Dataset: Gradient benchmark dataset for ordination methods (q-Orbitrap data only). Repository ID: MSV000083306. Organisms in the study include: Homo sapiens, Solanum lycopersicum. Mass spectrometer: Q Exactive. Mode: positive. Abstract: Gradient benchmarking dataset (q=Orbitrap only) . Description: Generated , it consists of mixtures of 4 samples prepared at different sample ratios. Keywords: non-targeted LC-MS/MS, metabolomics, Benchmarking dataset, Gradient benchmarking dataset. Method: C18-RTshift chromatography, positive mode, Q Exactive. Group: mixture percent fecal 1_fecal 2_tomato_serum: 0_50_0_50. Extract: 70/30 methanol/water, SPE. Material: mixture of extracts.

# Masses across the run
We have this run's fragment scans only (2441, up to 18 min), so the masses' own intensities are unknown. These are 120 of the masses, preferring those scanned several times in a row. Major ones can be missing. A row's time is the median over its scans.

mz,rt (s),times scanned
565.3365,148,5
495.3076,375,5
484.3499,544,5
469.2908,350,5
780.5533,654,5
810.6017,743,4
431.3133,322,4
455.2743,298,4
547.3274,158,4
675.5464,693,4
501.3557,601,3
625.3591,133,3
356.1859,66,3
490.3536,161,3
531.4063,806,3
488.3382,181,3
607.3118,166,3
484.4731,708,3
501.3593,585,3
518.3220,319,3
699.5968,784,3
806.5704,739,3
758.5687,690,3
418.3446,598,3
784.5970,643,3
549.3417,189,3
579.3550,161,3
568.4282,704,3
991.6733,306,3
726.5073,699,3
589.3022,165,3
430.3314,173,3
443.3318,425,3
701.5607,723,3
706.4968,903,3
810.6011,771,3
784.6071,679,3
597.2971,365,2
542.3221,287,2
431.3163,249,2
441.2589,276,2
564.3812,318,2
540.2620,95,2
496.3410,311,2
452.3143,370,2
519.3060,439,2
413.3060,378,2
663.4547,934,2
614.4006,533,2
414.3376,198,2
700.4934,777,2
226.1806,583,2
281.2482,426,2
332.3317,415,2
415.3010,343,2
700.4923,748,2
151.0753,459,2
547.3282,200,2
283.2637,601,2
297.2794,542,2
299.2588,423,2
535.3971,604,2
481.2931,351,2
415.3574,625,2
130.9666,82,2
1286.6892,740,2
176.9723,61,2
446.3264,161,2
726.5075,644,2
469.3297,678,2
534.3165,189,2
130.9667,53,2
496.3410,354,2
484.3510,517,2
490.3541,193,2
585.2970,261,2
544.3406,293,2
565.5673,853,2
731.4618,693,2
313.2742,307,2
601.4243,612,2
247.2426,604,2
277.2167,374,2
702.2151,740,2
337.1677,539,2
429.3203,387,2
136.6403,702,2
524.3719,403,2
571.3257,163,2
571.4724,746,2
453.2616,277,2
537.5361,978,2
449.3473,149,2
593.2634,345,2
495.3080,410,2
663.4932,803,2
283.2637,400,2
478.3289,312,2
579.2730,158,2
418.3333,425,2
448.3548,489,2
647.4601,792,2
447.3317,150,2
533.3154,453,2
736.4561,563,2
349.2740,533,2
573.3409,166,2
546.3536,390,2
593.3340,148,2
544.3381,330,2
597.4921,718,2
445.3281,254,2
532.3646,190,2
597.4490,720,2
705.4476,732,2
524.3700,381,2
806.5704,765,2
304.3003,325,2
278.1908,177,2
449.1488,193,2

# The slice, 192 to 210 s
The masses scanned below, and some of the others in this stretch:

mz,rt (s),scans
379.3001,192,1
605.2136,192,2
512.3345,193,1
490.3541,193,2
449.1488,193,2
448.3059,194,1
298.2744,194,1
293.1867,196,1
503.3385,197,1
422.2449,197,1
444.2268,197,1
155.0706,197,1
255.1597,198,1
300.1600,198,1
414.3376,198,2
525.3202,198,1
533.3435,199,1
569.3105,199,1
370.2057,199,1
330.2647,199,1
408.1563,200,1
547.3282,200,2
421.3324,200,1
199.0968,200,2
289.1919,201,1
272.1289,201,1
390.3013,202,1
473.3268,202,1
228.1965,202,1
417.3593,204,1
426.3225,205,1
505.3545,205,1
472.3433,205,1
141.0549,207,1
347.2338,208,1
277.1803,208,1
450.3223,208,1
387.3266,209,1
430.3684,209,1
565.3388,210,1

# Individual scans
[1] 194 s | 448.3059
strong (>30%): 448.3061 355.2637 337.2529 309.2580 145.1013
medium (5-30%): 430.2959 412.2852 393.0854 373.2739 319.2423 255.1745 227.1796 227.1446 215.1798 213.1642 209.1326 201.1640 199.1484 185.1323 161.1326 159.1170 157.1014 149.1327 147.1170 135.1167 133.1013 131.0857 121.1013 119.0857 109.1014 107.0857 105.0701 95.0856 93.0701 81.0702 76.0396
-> Ion formula C26H42NO5+; adduct and structure open. Likely class: Steroids and steroid derivatives.
Peak formulas, by exact mass: 448.3061 precursor; 430.2959 C26H40NO4+ loss of H2O; 412.2852 C26H38NO3+ loss of 2 H2O; 373.2739 C24H37O3+ loss of C2H5NO2; 355.2637 C24H35O2+ loss of C2H7NO3; 337.2529 C24H33O+; 319.2423 C24H31+; 309.2580 C23H33+; 255.1745 C18H23O+; 227.1796 C17H23+; 215.1798 C16H23+; 213.1642 C16H21+; 209.1326 C16H17+; 201.1640 C15H21+; 199.1484 C15H19+; 185.1323 C14H17+; 161.1326 C12H17+; 159.1170 C12H15+; 157.1014 C12H13+; 149.1327 C11H17+; 147.1170 C11H15+; 145.1013 C11H13+; 135.1167 C10H15+; 133.1013 C10H13+; 131.0857 C10H11+; 119.0857 C9H11+; 109.1014 C8H13+; 107.0857 C8H11+; 105.0701 C8H9+; 95.0856 C7H11+; 93.0701 C7H9+; 81.0702 C6H9+; 76.0396 C2H6NO2+

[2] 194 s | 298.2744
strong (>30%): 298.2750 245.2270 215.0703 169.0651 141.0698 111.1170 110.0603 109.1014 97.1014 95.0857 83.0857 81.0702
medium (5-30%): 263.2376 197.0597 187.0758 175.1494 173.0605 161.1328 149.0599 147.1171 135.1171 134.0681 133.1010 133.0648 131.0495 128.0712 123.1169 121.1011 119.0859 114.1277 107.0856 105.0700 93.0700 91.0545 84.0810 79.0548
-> Best ion formula, uncertain: C18H36NO2+.
Peak formulas, by exact mass: 298.2750 precursor; 263.2376 C18H31O+ loss of H2O + NH3; 245.2270 C18H29+ loss of 2 H2O + NH3; 161.1328 C12H17+; 147.1171 C11H15+; 135.1171 C10H15+; 133.1010 C10H13+; 128.0712 C6H10NO2+; 123.1169 C9H15+; 119.0859 C9H11+; 114.1277 C7H16N+; 111.1170 C8H15+; 110.0603 C6H8NO+; 109.1014 C8H13+; 107.0856 C8H11+; 105.0700 C8H9+; 97.1014 C7H13+; 95.0857 C7H11+; 93.0700 C7H9+; 91.0545 C7H7+; 84.0810 C5H10N+; 83.0857 C6H11+; 81.0702 C6H9+; 79.0548 C6H7+

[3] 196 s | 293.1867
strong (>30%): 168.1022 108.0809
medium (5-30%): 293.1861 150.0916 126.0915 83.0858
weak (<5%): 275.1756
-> Ion formula C16H25N2O3+; adduct and structure open.
Peak formulas, by exact mass: 293.1861 precursor; 275.1756 C16H23N2O2+ loss of H2O; 168.1022 C9H14NO2+; 150.0916 C9H12NO+; 126.0915 C7H12NO+; 108.0809 C7H10N+; 83.0858 C6H11+

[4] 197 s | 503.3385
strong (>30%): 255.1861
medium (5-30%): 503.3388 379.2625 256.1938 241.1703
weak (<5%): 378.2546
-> Tentative formulas, best first: C31H43N4O2+, score 0.11.

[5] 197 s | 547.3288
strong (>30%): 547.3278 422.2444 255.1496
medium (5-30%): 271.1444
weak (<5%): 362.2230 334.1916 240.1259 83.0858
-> Likely formula C32H42N4O4 ([M+H]+, ion C32H43N4O4+). Likely class: Tetrapyrroles and derivatives.
Peak formulas, by exact mass: 547.3278 precursor; 422.2444 C25H32N3O3+; 362.2230 C23H28N3O+; 334.1916 C21H24N3O+; 271.1444 C16H19N2O2+; 255.1496 C16H19N2O+

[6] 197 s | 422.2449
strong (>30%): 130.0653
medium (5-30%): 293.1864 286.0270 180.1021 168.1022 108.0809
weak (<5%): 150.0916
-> Likely formula C25H31N3O3 ([M+H]+, ion C25H32N3O3+).
Peak formulas, by exact mass: 293.1864 C16H25N2O3+; 180.1021 C10H14NO2+; 168.1022 C9H14NO2+; 130.0653 C9H8N+; 108.0809 C7H10N+

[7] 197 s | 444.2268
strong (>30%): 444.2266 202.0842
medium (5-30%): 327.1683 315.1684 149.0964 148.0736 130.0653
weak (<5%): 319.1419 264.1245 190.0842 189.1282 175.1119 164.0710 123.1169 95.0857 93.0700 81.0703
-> Elutes with scan 6, and together they fit one molecule, C25H31N3O3, as [M+H]+ there and [M+Na]+ here. So this ion is probably C25H31N3NaO3+.
Peak formulas, by exact mass: 444.2266 precursor; 327.1683 C17H24N2NaO3+; 319.1419 C18H20N2NaO2+; 315.1684 C16H24N2NaO3+; 202.0842 C10H13NNaO2+; 190.0842 C9H13NNaO2+; 189.1282 C13H17O+; 149.0964 C10H13O+; 148.0736 C7H11NNaO+; 130.0653 C9H8N+; 95.0857 C7H11+

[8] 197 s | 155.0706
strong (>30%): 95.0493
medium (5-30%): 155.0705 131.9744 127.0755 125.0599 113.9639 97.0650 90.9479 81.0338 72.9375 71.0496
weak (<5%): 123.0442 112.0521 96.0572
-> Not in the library, but it fragments like 3,4-Dimethoxy-5-hydroxybenzaldehyde (COc1cc(C=O)cc(O)c1OC) offset by -27.9949 = -CO. That gives C8H10O3 ([M+H]+). The link is tentative.
Peak formulas, by exact mass: 155.0705 precursor; 127.0755 C7H11O2+ loss of CO; 123.0442 C7H7O2+ loss of CH4O; 95.0493 C6H7O+ loss of C2H4O2

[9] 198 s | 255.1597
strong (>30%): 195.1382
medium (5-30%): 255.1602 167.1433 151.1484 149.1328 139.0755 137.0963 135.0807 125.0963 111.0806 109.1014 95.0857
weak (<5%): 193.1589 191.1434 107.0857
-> Ion formula C14H23O4+; adduct and structure open.
Peak formulas, by exact mass: 255.1602 precursor; 195.1382 C12H19O2+ loss of C2H4O2; 191.1434 C13H19O+ loss of CH2O2 + H2O; 167.1433 C11H19O+ loss of C3H4O3; 151.1484 C11H19+; 149.1328 C11H17+; 139.0755 C8H11O2+; 137.0963 C9H13O+; 135.0807 C9H11O+; 125.0963 C8H13O+; 111.0806 C7H11O+; 109.1014 C8H13+; 107.0857 C8H11+; 95.0857 C7H11+

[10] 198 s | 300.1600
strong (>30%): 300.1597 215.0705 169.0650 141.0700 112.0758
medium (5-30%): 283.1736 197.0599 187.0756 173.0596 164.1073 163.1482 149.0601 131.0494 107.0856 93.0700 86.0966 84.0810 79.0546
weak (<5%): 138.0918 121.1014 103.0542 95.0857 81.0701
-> Tentatively O=C(C=CC=CC=Cc1ccc(O)c(O)c1)N1CCCCC1 (C18H21NO3, [M+H]+).
Peak formulas, by exact mass: 300.1597 precursor; 215.0705 C13H11O3+ loss of C5H11N; 197.0599 C13H9O2+; 187.0756 C12H11O2+; 173.0596 C11H9O2+; 169.0650 C12H9O+; 164.1073 C10H14NO+; 163.1482 C12H19+; 149.0601 C9H9O2+; 141.0700 C11H9+; 131.0494 C9H7O+; 112.0758 C6H10NO+; 107.0856 C8H11+; 103.0542 C8H7+; 95.0857 C7H11+; 93.0700 C7H9+; 86.0966 C5H12N+; 84.0810 C5H10N+; 81.0701 C6H9+; 79.0546 C6H7+
Possible structures for C18H21NO3 [M+H]+ (probability): O=C(C=CC=CC=Cc1ccc(O)c(O)c1)N1CCCCC1: 53%; other: 47%

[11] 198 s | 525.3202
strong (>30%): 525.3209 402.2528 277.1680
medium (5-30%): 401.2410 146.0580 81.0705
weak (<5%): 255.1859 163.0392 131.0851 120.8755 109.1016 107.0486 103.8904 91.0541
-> Low-mass fragments fit 109.1016 C8H13+, 91.0541 C7H7+, 81.0705 C6H9+.

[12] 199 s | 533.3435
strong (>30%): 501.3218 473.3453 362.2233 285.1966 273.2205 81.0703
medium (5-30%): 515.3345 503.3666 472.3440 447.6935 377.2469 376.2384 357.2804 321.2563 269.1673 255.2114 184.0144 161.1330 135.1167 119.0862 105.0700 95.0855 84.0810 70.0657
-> Low-mass fragments fit 161.1330 C12H17+, 135.1167 C10H15+, 105.0700 C8H9+, 95.0855 C7H11+, 84.0810 C5H10N+, 81.0703 C6H9+, 70.0657 C4H8N+.

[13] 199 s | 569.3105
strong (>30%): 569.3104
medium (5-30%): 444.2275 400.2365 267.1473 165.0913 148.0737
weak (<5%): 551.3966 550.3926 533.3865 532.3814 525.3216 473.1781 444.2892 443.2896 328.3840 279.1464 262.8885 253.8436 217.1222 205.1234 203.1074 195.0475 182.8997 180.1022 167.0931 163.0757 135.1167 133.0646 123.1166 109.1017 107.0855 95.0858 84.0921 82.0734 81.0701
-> Appears at about the same time as scan 5, and the two masses fit one molecule, C32H42N4O4, as [M+H]+ there and [M+Na]+ here. So this ion is probably C32H42N4NaO4+.
Peak formulas, by exact mass: 569.3104 precursor; 525.3216 C31H42N4NaO2+ loss of CO2; 400.2365 C24H31N3NaO+; 267.1473 C15H20N2NaO+; 217.1222 C14H17O2+; 205.1234 C13H17O2+; 203.1074 C13H15O2+; 180.1022 C10H14NO2+; 165.0913 C10H13O2+; 163.0757 C10H11O2+; 148.0737 C7H11NNaO+; 135.1167 C10H15+; 133.0646 C9H9O+; 123.1166 C9H15+; 109.1017 C8H13+; 107.0855 C8H11+; 95.0858 C7H11+; 81.0701 C6H9+

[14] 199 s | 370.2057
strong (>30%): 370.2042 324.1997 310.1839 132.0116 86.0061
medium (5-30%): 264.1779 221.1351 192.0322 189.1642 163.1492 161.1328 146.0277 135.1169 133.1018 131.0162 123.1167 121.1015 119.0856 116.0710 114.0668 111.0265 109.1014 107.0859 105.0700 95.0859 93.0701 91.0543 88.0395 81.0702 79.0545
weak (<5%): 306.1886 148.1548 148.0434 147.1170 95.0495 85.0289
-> Likely formula C19H31NO4S ([M+H]+, ion C19H32NO4S+).
Peak formulas, by exact mass: 370.2042 precursor; 324.1997 C18H30NO2S+ loss of CH2O2; 310.1839 C17H28NO2S+ loss of C2H4O2; 306.1886 C18H28NOS+ loss of CH2O2 + H2O; 264.1779 C16H26NS+; 192.0322 C6H10NO4S+; 189.1642 C14H21+; 163.1492 C12H19+; 161.1328 C12H17+; 148.0434 C5H10NO2S+; 147.1170 C11H15+; 146.0277 C5H8NO2S+; 135.1169 C10H15+; 133.1018 C10H13+; 132.0116 C4H6NO2S+; 131.0162 C5H7O2S+; 123.1167 C9H15+; 119.0856 C9H11+; 116.0710 C5H10NO2+; 111.0265 C6H7S+; 109.1014 C8H13+; 107.0859 C8H11+; 105.0700 C8H9+; 95.0859 C7H11+; 95.0495 C6H7O+; 93.0701 C7H9+; 91.0543 C7H7+; 88.0395 C3H6NO2+; 86.0061 C3H4NS+; 85.0289 C4H5O2+; 81.0702 C6H9+; 79.0545 C6H7+

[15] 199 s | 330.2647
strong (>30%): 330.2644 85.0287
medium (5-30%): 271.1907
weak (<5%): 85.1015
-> acylcarnitine; CAR 11:0; C18H35NO4; [M+H]+.
Peak formulas, by exact mass: 330.2644 precursor; 271.1907 C15H27O4+ loss of C3H9N; 85.1015 C6H13+; 85.0287 C4H5O2+

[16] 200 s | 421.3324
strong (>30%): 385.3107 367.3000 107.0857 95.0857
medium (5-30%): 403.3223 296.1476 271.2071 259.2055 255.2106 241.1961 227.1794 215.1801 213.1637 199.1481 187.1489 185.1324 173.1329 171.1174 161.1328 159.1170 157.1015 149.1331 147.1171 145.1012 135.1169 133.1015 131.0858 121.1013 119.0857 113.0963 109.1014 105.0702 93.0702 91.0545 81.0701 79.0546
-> Ion formula C26H45O4+; adduct and structure open. Likely class: Steroids and steroid derivatives.
Peak formulas, by exact mass: 403.3223 C26H43O3+ loss of H2O; 385.3107 C26H41O2+ loss of 2 H2O; 367.3000 C26H39O+ loss of 3 H2O; 259.2055 C18H27O+; 227.1794 C17H23+; 215.1801 C16H23+; 213.1637 C16H21+; 199.1481 C15H19+; 187.1489 C14H19+; 185.1324 C14H17+; 173.1329 C13H17+; 171.1174 C13H15+; 161.1328 C12H17+; 159.1170 C12H15+; 157.1015 C12H13+; 149.1331 C11H17+; 147.1171 C11H15+; 145.1012 C11H13+; 135.1169 C10H15+; 133.1015 C10H13+; 131.0858 C10H11+; 119.0857 C9H11+; 113.0963 C7H13O+; 109.1014 C8H13+; 107.0857 C8H11+; 105.0702 C8H9+; 95.0857 C7H11+; 93.0702 C7H9+; 91.0545 C7H7+; 81.0701 C6H9+; 79.0546 C6H7+

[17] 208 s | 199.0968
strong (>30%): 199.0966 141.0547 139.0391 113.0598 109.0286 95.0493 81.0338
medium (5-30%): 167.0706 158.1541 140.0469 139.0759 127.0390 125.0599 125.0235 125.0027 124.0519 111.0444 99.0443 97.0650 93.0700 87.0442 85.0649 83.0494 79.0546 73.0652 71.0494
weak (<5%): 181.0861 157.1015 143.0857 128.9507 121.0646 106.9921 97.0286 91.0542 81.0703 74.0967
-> Likely formula C10H14O4 ([M+H]+, ion C10H15O4+).
Peak formulas, by exact mass: 199.0966 precursor; 181.0861 C10H13O3+ loss of H2O; 167.0706 C9H11O3+ loss of CH4O; 141.0547 C7H9O3+ loss of C3H6O; 140.0469 C7H8O3+•; 139.0759 C8H11O2+ loss of C2H4O2; 139.0391 C7H7O3+ loss of C3H8O; 127.0390 C6H7O3+ loss of C4H8O; 125.0599 C7H9O2+ loss of C3H6O2; 125.0235 C6H5O3+ loss of C4H10O; 124.0519 C7H8O2+•; 121.0646 C8H9O+ loss of C2H6O3; 113.0598 C6H9O2+ loss of C4H6O2; 111.0444 C6H7O2+ loss of C4H8O2; 109.0286 C6H5O2+ loss of C4H10O2; 99.0443 C5H7O2+; 97.0650 C6H9O+; 97.0286 C5H5O2+; 95.0493 C6H7O+; 93.0700 C7H9+; 91.0542 C7H7+; 87.0442 C4H7O2+; 85.0649 C5H9O+; 83.0494 C5H7O+; 81.0703 C6H9+; 81.0338 C5H5O+; 79.0546 C6H7+; 73.0652 C4H9O+; 71.0494 C4H7O+
Possible structures for C10H14O4 [M+H]+ (probability): 2-[5-(methoxymethyl)furan-2-yl]-1,3-dioxane, COCc1ccc(C2OCCCO2)o1: 19%; other: 81%

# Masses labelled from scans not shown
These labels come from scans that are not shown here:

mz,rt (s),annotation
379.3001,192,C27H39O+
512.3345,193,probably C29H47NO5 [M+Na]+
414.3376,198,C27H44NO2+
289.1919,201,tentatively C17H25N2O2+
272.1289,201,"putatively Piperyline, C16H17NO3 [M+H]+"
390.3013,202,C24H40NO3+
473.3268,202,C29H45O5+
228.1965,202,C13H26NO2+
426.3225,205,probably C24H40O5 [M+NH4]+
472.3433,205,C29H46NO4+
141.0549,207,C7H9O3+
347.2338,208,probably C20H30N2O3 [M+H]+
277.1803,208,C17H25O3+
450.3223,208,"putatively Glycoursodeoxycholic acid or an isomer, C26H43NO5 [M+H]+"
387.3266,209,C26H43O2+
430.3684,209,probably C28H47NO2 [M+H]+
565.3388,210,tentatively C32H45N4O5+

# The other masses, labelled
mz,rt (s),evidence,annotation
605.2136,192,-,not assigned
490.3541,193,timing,probably [M+H]+ of the molecule that gives 512.3345 (C29H47NO5)
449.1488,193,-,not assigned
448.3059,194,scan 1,C26H42NO5+
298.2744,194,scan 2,tentatively C18H36NO2+
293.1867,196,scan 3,C16H25N2O3+
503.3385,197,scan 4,not assigned
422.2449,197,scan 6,probably C25H31N3O3 [M+H]+
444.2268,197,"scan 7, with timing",probably [M+Na]+ of the molecule that gives 422.2449 (C25H31N3O3)
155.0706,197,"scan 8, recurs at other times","probably C8H10O3 [M+H]+ (perhaps background, or a peak's tail)"
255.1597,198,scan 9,C14H23O4+
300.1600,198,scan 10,"tentatively O=C(C=CC=CC=Cc1ccc(O)c(O)c1)N1CCCCC1, C18H21NO3 [M+H]+"
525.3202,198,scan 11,not assigned
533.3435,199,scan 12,not assigned
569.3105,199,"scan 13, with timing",probably [M+Na]+ of the molecule that gives 547.3282 (C32H42N4O4)
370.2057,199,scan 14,probably C19H31NO4S [M+H]+
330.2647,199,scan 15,"CAR 11:0, C18H35NO4 [M+H]+"
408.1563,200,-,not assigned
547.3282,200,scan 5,probably C32H42N4O4 [M+H]+
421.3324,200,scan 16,C26H45O4+
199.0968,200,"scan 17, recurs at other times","probably C10H14O4 [M+H]+ (perhaps background, or a peak's tail)"
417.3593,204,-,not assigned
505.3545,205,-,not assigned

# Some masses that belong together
- At 193 s, 2 masses probably come from one molecule, C29H47NO5: 512.3345 [M+Na]+ and 490.3541 [M+H]+.
- At 197 s, 2 masses probably come from one molecule, C25H31N3O3: 422.2449 [M+H]+ and 444.2268 [M+Na]+.
- At 200 s, 2 masses probably come from one molecule, C32H42N4O4: 547.3282 [M+H]+ and 569.3105 [M+Na]+.